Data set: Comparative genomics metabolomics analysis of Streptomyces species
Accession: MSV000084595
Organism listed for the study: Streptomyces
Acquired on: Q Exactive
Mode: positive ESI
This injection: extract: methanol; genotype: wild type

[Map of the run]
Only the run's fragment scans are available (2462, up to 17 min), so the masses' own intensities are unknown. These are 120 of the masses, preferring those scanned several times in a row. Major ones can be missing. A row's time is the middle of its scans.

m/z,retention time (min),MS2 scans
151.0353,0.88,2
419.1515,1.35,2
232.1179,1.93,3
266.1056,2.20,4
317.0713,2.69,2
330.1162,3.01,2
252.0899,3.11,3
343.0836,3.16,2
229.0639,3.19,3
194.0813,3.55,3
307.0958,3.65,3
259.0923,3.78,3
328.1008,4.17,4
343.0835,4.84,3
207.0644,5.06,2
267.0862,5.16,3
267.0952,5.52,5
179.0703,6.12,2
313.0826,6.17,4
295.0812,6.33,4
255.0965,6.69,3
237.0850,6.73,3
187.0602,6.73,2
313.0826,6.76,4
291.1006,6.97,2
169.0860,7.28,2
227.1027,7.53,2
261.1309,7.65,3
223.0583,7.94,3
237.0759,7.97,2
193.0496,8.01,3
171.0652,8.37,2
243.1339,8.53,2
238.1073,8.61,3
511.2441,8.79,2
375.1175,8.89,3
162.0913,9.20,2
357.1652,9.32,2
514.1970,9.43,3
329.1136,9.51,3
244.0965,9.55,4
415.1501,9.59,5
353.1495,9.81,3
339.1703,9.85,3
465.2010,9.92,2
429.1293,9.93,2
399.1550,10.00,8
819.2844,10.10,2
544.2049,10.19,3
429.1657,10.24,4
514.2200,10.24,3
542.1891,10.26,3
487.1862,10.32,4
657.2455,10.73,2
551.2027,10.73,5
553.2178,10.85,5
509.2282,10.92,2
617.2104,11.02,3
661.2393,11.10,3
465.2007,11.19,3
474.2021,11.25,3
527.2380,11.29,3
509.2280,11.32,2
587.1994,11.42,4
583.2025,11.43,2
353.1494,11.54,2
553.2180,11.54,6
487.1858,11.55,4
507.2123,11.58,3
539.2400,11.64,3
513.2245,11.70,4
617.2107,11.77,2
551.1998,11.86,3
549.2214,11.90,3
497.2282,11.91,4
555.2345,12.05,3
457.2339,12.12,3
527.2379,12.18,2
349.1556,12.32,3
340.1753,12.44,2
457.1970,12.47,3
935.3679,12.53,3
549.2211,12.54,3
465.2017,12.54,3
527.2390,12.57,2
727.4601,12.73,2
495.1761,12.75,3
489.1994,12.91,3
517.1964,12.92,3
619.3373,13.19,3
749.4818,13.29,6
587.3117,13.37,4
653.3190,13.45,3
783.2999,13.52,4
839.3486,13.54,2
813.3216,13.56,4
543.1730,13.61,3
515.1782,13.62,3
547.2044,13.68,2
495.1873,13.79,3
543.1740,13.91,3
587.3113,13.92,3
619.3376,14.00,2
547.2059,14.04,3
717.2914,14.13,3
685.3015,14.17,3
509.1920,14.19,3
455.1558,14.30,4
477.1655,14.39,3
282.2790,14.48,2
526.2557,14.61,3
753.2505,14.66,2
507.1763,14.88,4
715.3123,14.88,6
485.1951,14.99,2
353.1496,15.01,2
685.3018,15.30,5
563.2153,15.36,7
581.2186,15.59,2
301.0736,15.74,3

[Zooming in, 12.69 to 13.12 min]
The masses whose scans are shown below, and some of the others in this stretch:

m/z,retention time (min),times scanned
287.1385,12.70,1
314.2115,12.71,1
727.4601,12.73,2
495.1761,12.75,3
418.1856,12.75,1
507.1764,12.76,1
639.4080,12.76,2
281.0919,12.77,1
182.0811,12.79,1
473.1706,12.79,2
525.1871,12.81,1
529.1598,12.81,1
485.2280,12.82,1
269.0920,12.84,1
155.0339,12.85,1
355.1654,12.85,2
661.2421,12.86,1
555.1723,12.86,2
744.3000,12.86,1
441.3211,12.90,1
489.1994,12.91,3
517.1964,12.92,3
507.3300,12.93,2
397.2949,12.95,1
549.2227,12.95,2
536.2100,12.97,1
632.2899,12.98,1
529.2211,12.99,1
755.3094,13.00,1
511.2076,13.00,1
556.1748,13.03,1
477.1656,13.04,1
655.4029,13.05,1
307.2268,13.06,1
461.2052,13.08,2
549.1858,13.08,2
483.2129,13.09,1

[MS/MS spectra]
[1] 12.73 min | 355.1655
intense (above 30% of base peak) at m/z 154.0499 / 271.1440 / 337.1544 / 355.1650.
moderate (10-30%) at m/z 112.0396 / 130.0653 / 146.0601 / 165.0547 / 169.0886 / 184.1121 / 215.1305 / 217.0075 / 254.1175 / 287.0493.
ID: Likely calcium adduct ion: CaC14H27N4O4+.

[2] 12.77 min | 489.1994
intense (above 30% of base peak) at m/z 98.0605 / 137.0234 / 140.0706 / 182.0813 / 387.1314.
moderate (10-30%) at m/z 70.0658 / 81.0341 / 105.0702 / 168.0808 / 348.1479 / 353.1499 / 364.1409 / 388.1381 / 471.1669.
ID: Fragments with one fitting formula: 140.0706 C7H10NO2+, 105.0702 C8H9+, 98.0605 C5H8NO+, 81.0341 C5H5O+. Formula: undetermined. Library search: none.

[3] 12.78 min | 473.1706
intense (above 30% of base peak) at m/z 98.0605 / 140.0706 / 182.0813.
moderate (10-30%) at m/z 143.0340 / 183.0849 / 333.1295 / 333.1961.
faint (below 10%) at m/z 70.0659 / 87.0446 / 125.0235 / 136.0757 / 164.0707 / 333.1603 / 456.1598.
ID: Fragments with one fitting formula: 143.0340 C6H7O4+, 140.0706 C7H10NO2+, 136.0757 C8H10NO+, 125.0235 C6H5O3+, 98.0605 C5H8NO+, 87.0446 C4H7O2+. Formula: undetermined. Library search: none.

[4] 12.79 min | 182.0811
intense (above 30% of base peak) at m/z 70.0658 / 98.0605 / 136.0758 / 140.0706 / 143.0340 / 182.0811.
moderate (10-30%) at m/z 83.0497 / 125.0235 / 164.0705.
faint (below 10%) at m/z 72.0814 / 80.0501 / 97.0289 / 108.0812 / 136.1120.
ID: Composition C9H12NO3+; not identified further.
Fragment ions: 70.0658 = C4H8N+ | 80.0501 = C5H6N+ | 83.0497 = C5H7O+ loss of C4H5NO2 | 97.0289 = C5H5O2+ loss of C4H7NO | 98.0605 = C5H8NO+ loss of C4H4O2 | 108.0812 = C7H10N+ loss of C2H2O3 | 125.0235 = C6H5O3+ loss of C3H7N | 136.0758 = C8H10NO+ loss of CH2O2 | 140.0706 = C7H10NO2+ loss of C2H2O | 164.0705 = C9H10NO2+ loss of H2O | 182.0811 = precursor

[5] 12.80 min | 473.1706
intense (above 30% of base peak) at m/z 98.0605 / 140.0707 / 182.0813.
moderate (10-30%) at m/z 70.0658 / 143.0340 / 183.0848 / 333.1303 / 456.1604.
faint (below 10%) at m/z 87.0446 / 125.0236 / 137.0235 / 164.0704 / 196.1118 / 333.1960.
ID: Fragments with one fitting formula: 143.0340 C6H7O4+, 140.0707 C7H10NO2+, 125.0236 C6H5O3+, 98.0605 C5H8NO+, 87.0446 C4H7O2+. Formula: undetermined. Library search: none.

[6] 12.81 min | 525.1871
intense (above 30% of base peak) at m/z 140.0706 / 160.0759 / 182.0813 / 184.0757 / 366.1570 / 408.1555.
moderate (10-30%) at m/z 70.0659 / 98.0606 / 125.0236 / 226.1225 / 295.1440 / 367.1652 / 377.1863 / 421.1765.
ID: Fragments with one fitting formula: 140.0706 C7H10NO2+, 125.0236 C6H5O3+, 98.0606 C5H8NO+. Formula: undetermined. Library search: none.

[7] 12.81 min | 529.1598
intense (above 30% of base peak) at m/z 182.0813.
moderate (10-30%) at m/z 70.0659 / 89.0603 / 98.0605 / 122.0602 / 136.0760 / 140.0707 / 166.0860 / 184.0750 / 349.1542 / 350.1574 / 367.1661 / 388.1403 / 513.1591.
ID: Fragments with one fitting formula: 140.0707 C7H10NO2+, 136.0760 C8H10NO+, 122.0602 C7H8NO+, 98.0605 C5H8NO+, 89.0603 C4H9O2+. Often a marker: 89.0603 (polyethylene glycol unit); isomers are possible. Formula: undetermined. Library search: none.

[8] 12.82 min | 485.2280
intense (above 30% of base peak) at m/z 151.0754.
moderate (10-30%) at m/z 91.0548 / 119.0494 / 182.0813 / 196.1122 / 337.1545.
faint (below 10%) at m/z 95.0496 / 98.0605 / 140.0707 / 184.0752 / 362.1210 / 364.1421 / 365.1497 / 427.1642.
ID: Ranked ion formulas (unconfirmed): C26H33N2O7+ 0.69. If right, neutral C26H32N2O7, [M+H]+. Under C26H33N2O7+: assigned product ions: 365.1497 C21H21N2O4+, 337.1545 C20H21N2O3+, 196.1122 C14H14N+, 182.0813 C9H12NO3+, 151.0754 C9H11O2+, 140.0707 C7H10NO2+, 119.0494 C8H7O+, 98.0605 C5H8NO+, 91.0548 C7H7+. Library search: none.

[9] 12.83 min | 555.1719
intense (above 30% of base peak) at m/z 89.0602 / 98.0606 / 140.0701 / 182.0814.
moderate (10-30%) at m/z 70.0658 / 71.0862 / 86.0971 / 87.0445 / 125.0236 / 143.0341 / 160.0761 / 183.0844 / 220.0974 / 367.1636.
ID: Fragments with one fitting formula: 143.0341 C6H7O4+, 125.0236 C6H5O3+, 98.0606 C5H8NO+, 89.0602 C4H9O2+, 87.0445 C4H7O2+, 86.0971 C5H12N+. Often a marker: 89.0602 (polyethylene glycol unit); isomers are possible. Formula: undetermined. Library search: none.

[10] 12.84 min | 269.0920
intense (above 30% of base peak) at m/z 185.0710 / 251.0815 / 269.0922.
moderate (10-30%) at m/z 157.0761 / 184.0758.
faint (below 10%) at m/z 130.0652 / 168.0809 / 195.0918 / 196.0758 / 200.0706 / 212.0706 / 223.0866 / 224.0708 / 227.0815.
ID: Ion C15H13N2O3+, likely [M+H]+ of C15H12N2O3; structure open.
Fragment ions: 130.0652 = C9H8N+ | 157.0761 = C10H9N2+ | 168.0809 = C12H10N+ | 184.0758 = C12H10NO+ loss of C3H3NO2 | 185.0710 = C11H9N2O+ loss of C4H4O2 | 195.0918 = C13H11N2+ loss of C2H2O3 | 196.0758 = C13H10NO+ loss of C2H3NO2 | 200.0706 = C12H10NO2+ loss of C3H3NO | 212.0706 = C13H10NO2+ loss of C2H3NO | 223.0866 = C14H11N2O+ loss of CH2O2 | 224.0708 = C14H10NO2+ loss of CH3NO | 227.0815 = C13H11N2O2+ loss of C2H2O | 251.0815 = C15H11N2O2+ loss of H2O | 269.0922 = precursor

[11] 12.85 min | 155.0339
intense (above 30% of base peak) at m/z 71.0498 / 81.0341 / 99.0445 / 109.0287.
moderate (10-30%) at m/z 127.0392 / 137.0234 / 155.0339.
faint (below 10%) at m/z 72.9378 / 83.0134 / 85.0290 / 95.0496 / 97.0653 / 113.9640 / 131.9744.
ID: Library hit: patulin; C7H6O4; [M+H]+; C12=CCOC(O)C1=CC(=O)O2. Class: Organoheterocyclic compounds > Pyrans.
Fragment ions: 71.0498 = C4H7O+ loss of C3O3 | 81.0341 = C5H5O+ loss of C2H2O3 | 83.0134 = C4H3O2+ loss of C3H4O2 | 85.0290 = C4H5O2+ loss of C3H2O2 | 99.0445 = C5H7O2+ loss of C2O2 | 109.0287 = C6H5O2+ loss of CH2O2 | 127.0392 = C6H7O3+ loss of CO | 137.0234 = C7H5O3+ loss of H2O | 155.0339 = precursor

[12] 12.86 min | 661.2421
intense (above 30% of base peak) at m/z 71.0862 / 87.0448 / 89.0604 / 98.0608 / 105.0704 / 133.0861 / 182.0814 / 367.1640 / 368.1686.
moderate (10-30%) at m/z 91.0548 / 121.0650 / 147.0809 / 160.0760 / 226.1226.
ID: Fragments with one fitting formula: 133.0861 C6H13O3+, 121.0650 C8H9O+, 105.0704 C8H9+, 91.0548 C7H7+, 89.0604 C4H9O2+. Often a marker: 133.0861 (polyethylene glycol unit), 91.0548 (benzyl or tropylium), 89.0604 (polyethylene glycol unit); isomers are possible. Ranked ion formulas (unconfirmed): C32H41N2O11S+ 0.11. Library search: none.

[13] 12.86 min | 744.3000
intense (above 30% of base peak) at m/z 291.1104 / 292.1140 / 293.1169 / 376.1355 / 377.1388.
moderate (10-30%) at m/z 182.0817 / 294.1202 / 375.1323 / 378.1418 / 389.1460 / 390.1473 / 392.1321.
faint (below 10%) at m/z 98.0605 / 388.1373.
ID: Fragments with one fitting formula: 98.0605 C5H8NO+. Formula: undetermined. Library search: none.

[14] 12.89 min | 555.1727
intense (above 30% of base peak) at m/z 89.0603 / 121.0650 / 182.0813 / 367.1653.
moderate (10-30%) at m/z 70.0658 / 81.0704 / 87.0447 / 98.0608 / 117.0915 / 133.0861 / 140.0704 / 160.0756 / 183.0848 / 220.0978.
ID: Fragments with one fitting formula: 160.0756 C10H10NO+, 133.0861 C6H13O3+, 121.0650 C8H9O+, 117.0915 C6H13O2+, 89.0603 C4H9O2+, 87.0447 C4H7O2+, 81.0704 C6H9+. Often a marker: 133.0861 (polyethylene glycol unit), 89.0603 (polyethylene glycol unit); isomers are possible. Formula: undetermined. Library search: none.

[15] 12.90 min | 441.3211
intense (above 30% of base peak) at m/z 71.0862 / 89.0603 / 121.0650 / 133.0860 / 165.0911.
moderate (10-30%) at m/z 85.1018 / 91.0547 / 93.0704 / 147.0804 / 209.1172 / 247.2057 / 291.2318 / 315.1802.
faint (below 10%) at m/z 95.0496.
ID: Ion C25H45O6+, likely [M+H]+ of C25H44O6; structure open. Likely class: Benzene and substituted derivatives.
Ranked candidates for C25H44O6 [M+H]+: 0.23 CCCCCCC(C)(C)c1ccc(OCCOCCOCCOCCOCCO)cc1 | 0.22 CCCCCCCCCc1ccc(OCCOCCOCCOCCOCCO)cc1 | 0.55 none of these
Fragment ions: 71.0862 = C5H11+ | 85.1018 = C6H13+ | 91.0547 = C7H7+ | 93.0704 = C7H9+ | 95.0496 = C6H7O+ | 121.0650 = C8H9O+ | 147.0804 = C10H11O+ | 165.0911 = C10H13O2+ | 209.1172 = C12H17O3+ | 247.2057 = C17H27O+ | 291.2318 = C19H31O2+ | 315.1802 = C16H27O6+

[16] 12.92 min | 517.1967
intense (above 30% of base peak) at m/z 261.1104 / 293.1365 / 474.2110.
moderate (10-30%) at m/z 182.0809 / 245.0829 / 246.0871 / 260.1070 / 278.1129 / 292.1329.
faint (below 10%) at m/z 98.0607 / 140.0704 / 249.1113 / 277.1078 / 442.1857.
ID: Fragments with one fitting formula: 98.0607 C5H8NO+. Formula: undetermined. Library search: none.

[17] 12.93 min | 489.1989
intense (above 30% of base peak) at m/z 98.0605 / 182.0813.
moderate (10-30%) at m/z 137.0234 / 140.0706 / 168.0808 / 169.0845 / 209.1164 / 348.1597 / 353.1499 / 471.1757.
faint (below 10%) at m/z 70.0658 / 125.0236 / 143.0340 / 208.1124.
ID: Fragments with one fitting formula: 143.0340 C6H7O4+, 140.0706 C7H10NO2+, 125.0236 C6H5O3+, 98.0605 C5H8NO+. Formula: undetermined. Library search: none.

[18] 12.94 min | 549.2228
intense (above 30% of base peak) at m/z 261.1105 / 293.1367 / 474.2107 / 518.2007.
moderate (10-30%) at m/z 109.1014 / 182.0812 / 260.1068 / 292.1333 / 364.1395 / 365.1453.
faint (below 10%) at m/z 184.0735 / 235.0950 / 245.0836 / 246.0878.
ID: Fragments with one fitting formula: 109.1014 C8H13+. Formula: undetermined. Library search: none.

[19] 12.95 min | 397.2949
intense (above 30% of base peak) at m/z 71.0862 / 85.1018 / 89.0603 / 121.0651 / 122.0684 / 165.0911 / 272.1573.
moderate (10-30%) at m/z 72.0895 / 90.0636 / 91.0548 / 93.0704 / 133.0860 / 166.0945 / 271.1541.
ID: Tentatively nonoxynol 4, CCCCCCCCCc1ccc(OCCOCCOCCOCCO)cc1 or a related isomer (C23H40O5, [M+H]+).
Ranked candidates for C23H40O5 [M+H]+: 0.28 nonoxynol 4, CCCCCCCCCc1ccc(OCCOCCOCCOCCO)cc1 | 0.09 CCCCCCC(C)(C)c1ccc(OCCOCCOCCOCCO)cc1 | 0.63 none of these
Fragment ions: 71.0862 = C5H11+ | 85.1018 = C6H13+ | 91.0548 = C7H7+ | 93.0704 = C7H9+ | 121.0651 = C8H9O+ | 165.0911 = C10H13O2+ | 271.1541 = C14H23O5+

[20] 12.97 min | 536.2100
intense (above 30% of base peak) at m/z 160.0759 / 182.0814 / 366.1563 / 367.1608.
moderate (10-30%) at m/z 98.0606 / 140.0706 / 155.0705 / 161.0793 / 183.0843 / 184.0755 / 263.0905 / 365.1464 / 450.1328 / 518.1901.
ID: Fragments with one fitting formula: 155.0705 C8H11O3+, 140.0706 C7H10NO2+, 98.0606 C5H8NO+. Formula: undetermined. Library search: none.

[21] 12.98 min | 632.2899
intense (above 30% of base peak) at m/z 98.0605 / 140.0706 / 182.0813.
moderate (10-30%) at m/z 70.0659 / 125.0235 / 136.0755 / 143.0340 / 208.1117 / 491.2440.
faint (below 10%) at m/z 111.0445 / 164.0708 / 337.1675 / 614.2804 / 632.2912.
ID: Fragments with one fitting formula: 143.0340 C6H7O4+, 140.0706 C7H10NO2+, 136.0755 C8H10NO+, 125.0235 C6H5O3+, 98.0605 C5H8NO+. Formula: undetermined. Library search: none.

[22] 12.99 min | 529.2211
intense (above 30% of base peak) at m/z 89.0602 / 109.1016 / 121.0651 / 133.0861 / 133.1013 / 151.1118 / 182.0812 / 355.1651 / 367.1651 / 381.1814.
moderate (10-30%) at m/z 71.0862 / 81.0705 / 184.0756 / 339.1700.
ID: Fragments with one fitting formula: 151.1118 C10H15O+, 133.1013 C10H13+, 133.0861 C6H13O3+, 121.0651 C8H9O+, 109.1016 C8H13+, 89.0602 C4H9O2+, 81.0705 C6H9+. Often a marker: 133.0861 (polyethylene glycol unit), 89.0602 (polyethylene glycol unit); isomers are possible. Formula: undetermined. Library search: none.

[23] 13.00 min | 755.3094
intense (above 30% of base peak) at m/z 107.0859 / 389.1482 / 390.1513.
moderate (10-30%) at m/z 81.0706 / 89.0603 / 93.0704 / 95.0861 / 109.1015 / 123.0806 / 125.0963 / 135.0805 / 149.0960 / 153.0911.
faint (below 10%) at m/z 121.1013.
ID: Fragments with one fitting formula: 149.0960 C10H13O+, 135.0805 C9H11O+, 125.0963 C8H13O+, 123.0806 C8H11O+, 121.1013 C9H13+, 109.1015 C8H13+, 107.0859 C8H11+, 95.0861 C7H11+, 93.0704 C7H9+, 89.0603 C4H9O2+. Formula: undetermined. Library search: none.

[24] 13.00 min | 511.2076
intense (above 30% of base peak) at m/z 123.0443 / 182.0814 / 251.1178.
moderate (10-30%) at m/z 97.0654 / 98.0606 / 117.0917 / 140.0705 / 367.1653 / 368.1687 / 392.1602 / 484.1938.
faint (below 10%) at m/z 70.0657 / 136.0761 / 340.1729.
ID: Fragments with one fitting formula: 140.0705 C7H10NO2+, 136.0761 C8H10NO+, 123.0443 C7H7O2+, 117.0917 C6H13O2+, 98.0606 C5H8NO+, 97.0654 C6H9O+, 70.0657 C4H8N+. Formula: undetermined. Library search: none.

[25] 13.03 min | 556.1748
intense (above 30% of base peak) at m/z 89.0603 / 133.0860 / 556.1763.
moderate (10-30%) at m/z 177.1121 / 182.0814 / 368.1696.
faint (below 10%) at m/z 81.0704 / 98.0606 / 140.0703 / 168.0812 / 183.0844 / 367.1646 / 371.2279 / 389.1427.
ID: Fragments with one fitting formula: 133.0860 C6H13O3+, 98.0606 C5H8NO+, 89.0603 C4H9O2+, 81.0704 C6H9+. Often a marker: 133.0860 (polyethylene glycol unit), 89.0603 (polyethylene glycol unit); isomers are possible. Formula: undetermined. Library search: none.

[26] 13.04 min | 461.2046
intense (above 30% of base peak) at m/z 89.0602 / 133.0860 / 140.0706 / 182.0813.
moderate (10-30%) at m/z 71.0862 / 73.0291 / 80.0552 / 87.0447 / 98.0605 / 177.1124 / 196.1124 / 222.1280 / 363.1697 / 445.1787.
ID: Fragments with one fitting formula: 140.0706 C7H10NO2+, 133.0860 C6H13O3+, 98.0605 C5H8NO+, 89.0602 C4H9O2+, 87.0447 C4H7O2+. Often a marker: 133.0860 (polyethylene glycol unit), 89.0602 (polyethylene glycol unit); isomers are possible. Ranked ion formulas (unconfirmed): C20H34N2O8P+ 0.33; C25H30N2NaO5+ 0.10. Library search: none.

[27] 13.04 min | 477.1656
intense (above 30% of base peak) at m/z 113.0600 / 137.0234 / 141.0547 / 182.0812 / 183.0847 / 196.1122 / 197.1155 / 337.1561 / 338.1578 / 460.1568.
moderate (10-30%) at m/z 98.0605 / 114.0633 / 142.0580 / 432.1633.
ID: Fragments with one fitting formula: 141.0547 C7H9O3+, 113.0600 C6H9O2+, 98.0605 C5H8NO+. Formula: undetermined. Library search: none.

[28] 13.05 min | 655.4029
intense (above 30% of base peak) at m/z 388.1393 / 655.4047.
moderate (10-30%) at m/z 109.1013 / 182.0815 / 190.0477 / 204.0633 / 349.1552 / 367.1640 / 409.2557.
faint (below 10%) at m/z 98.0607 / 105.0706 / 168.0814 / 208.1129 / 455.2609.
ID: Composition C33H60NaO11+; not identified further. This scan alone may not settle the call.

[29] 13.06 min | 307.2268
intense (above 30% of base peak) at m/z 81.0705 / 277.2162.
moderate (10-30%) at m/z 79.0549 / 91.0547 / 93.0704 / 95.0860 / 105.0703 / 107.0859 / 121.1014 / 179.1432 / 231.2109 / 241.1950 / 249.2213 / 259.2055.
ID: Composition C19H31O3+; not identified further. This ion alone may not settle the call.
Fragment ions: 79.0549 = C6H7+ | 81.0705 = C6H9+ | 91.0547 = C7H7+ | 93.0704 = C7H9+ | 95.0860 = C7H11+ | 105.0703 = C8H9+ | 107.0859 = C8H11+ | 121.1014 = C9H13+ | 179.1432 = C12H19O+ | 231.2109 = C17H27+ loss of C2H4O3 | 241.1950 = C18H25+ | 249.2213 = C17H29O+ loss of C2H2O2 | 259.2055 = C18H27O+ loss of CH4O2 | 277.2162 = C18H29O2+ loss of CH2O

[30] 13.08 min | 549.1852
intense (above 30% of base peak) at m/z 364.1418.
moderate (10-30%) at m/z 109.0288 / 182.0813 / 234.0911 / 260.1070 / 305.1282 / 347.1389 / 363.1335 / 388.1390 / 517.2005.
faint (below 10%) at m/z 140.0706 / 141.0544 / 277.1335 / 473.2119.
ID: Fragments with one fitting formula: 140.0706 C7H10NO2+, 109.0288 C6H5O2+. Formula: undetermined. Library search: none.

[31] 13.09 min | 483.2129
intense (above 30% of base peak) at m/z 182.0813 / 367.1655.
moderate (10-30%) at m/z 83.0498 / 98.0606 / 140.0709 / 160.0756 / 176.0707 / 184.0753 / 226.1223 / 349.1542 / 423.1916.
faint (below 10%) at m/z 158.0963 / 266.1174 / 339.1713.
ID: Precursor loses C2H4O2 to 423.1916. Fragments with one fitting formula: 158.0963 C11H12N+, 140.0709 C7H10NO2+, 98.0606 C5H8NO+, 83.0498 C5H7O+. Formula: undetermined. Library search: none.

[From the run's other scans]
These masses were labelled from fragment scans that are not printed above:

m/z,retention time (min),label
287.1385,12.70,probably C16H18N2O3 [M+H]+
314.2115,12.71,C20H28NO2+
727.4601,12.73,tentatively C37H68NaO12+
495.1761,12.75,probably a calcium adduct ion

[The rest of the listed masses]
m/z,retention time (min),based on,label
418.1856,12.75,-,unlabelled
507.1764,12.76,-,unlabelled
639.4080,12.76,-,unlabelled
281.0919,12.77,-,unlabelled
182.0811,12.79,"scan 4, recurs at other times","C9H12NO3+ (perhaps background, or a peak's tail)"
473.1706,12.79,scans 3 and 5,unlabelled
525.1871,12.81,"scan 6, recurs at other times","unlabelled (perhaps background, or a peak's tail)"
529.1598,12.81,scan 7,unlabelled
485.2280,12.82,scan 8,unlabelled
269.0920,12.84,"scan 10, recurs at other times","probably C15H12N2O3 [M+H]+ (perhaps background, or a peak's tail)"
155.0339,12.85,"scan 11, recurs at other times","putatively patulin, C7H6O4 [M+H]+ (perhaps background, or a peak's tail)"
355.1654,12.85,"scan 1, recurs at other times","probably a calcium adduct ion (perhaps background, or a peak's tail)"
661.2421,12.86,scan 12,unlabelled
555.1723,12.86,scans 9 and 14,unlabelled
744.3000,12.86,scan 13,unlabelled
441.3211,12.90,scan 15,probably C25H44O6 [M+H]+
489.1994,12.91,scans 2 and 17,unlabelled
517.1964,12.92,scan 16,unlabelled
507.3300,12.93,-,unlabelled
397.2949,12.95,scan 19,"tentatively nonoxynol 4 or an isomer, C23H40O5 [M+H]+, usually a lab contaminant"
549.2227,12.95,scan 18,unlabelled
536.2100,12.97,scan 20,unlabelled
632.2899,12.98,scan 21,unlabelled
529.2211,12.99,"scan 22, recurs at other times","unlabelled (perhaps background, or a peak's tail)"
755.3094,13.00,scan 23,unlabelled
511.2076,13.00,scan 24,unlabelled
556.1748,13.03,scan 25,unlabelled
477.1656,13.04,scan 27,unlabelled
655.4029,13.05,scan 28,probably C33H60NaO11+
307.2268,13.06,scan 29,probably C19H31O3+
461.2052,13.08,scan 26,unlabelled
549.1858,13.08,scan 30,unlabelled
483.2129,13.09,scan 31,unlabelled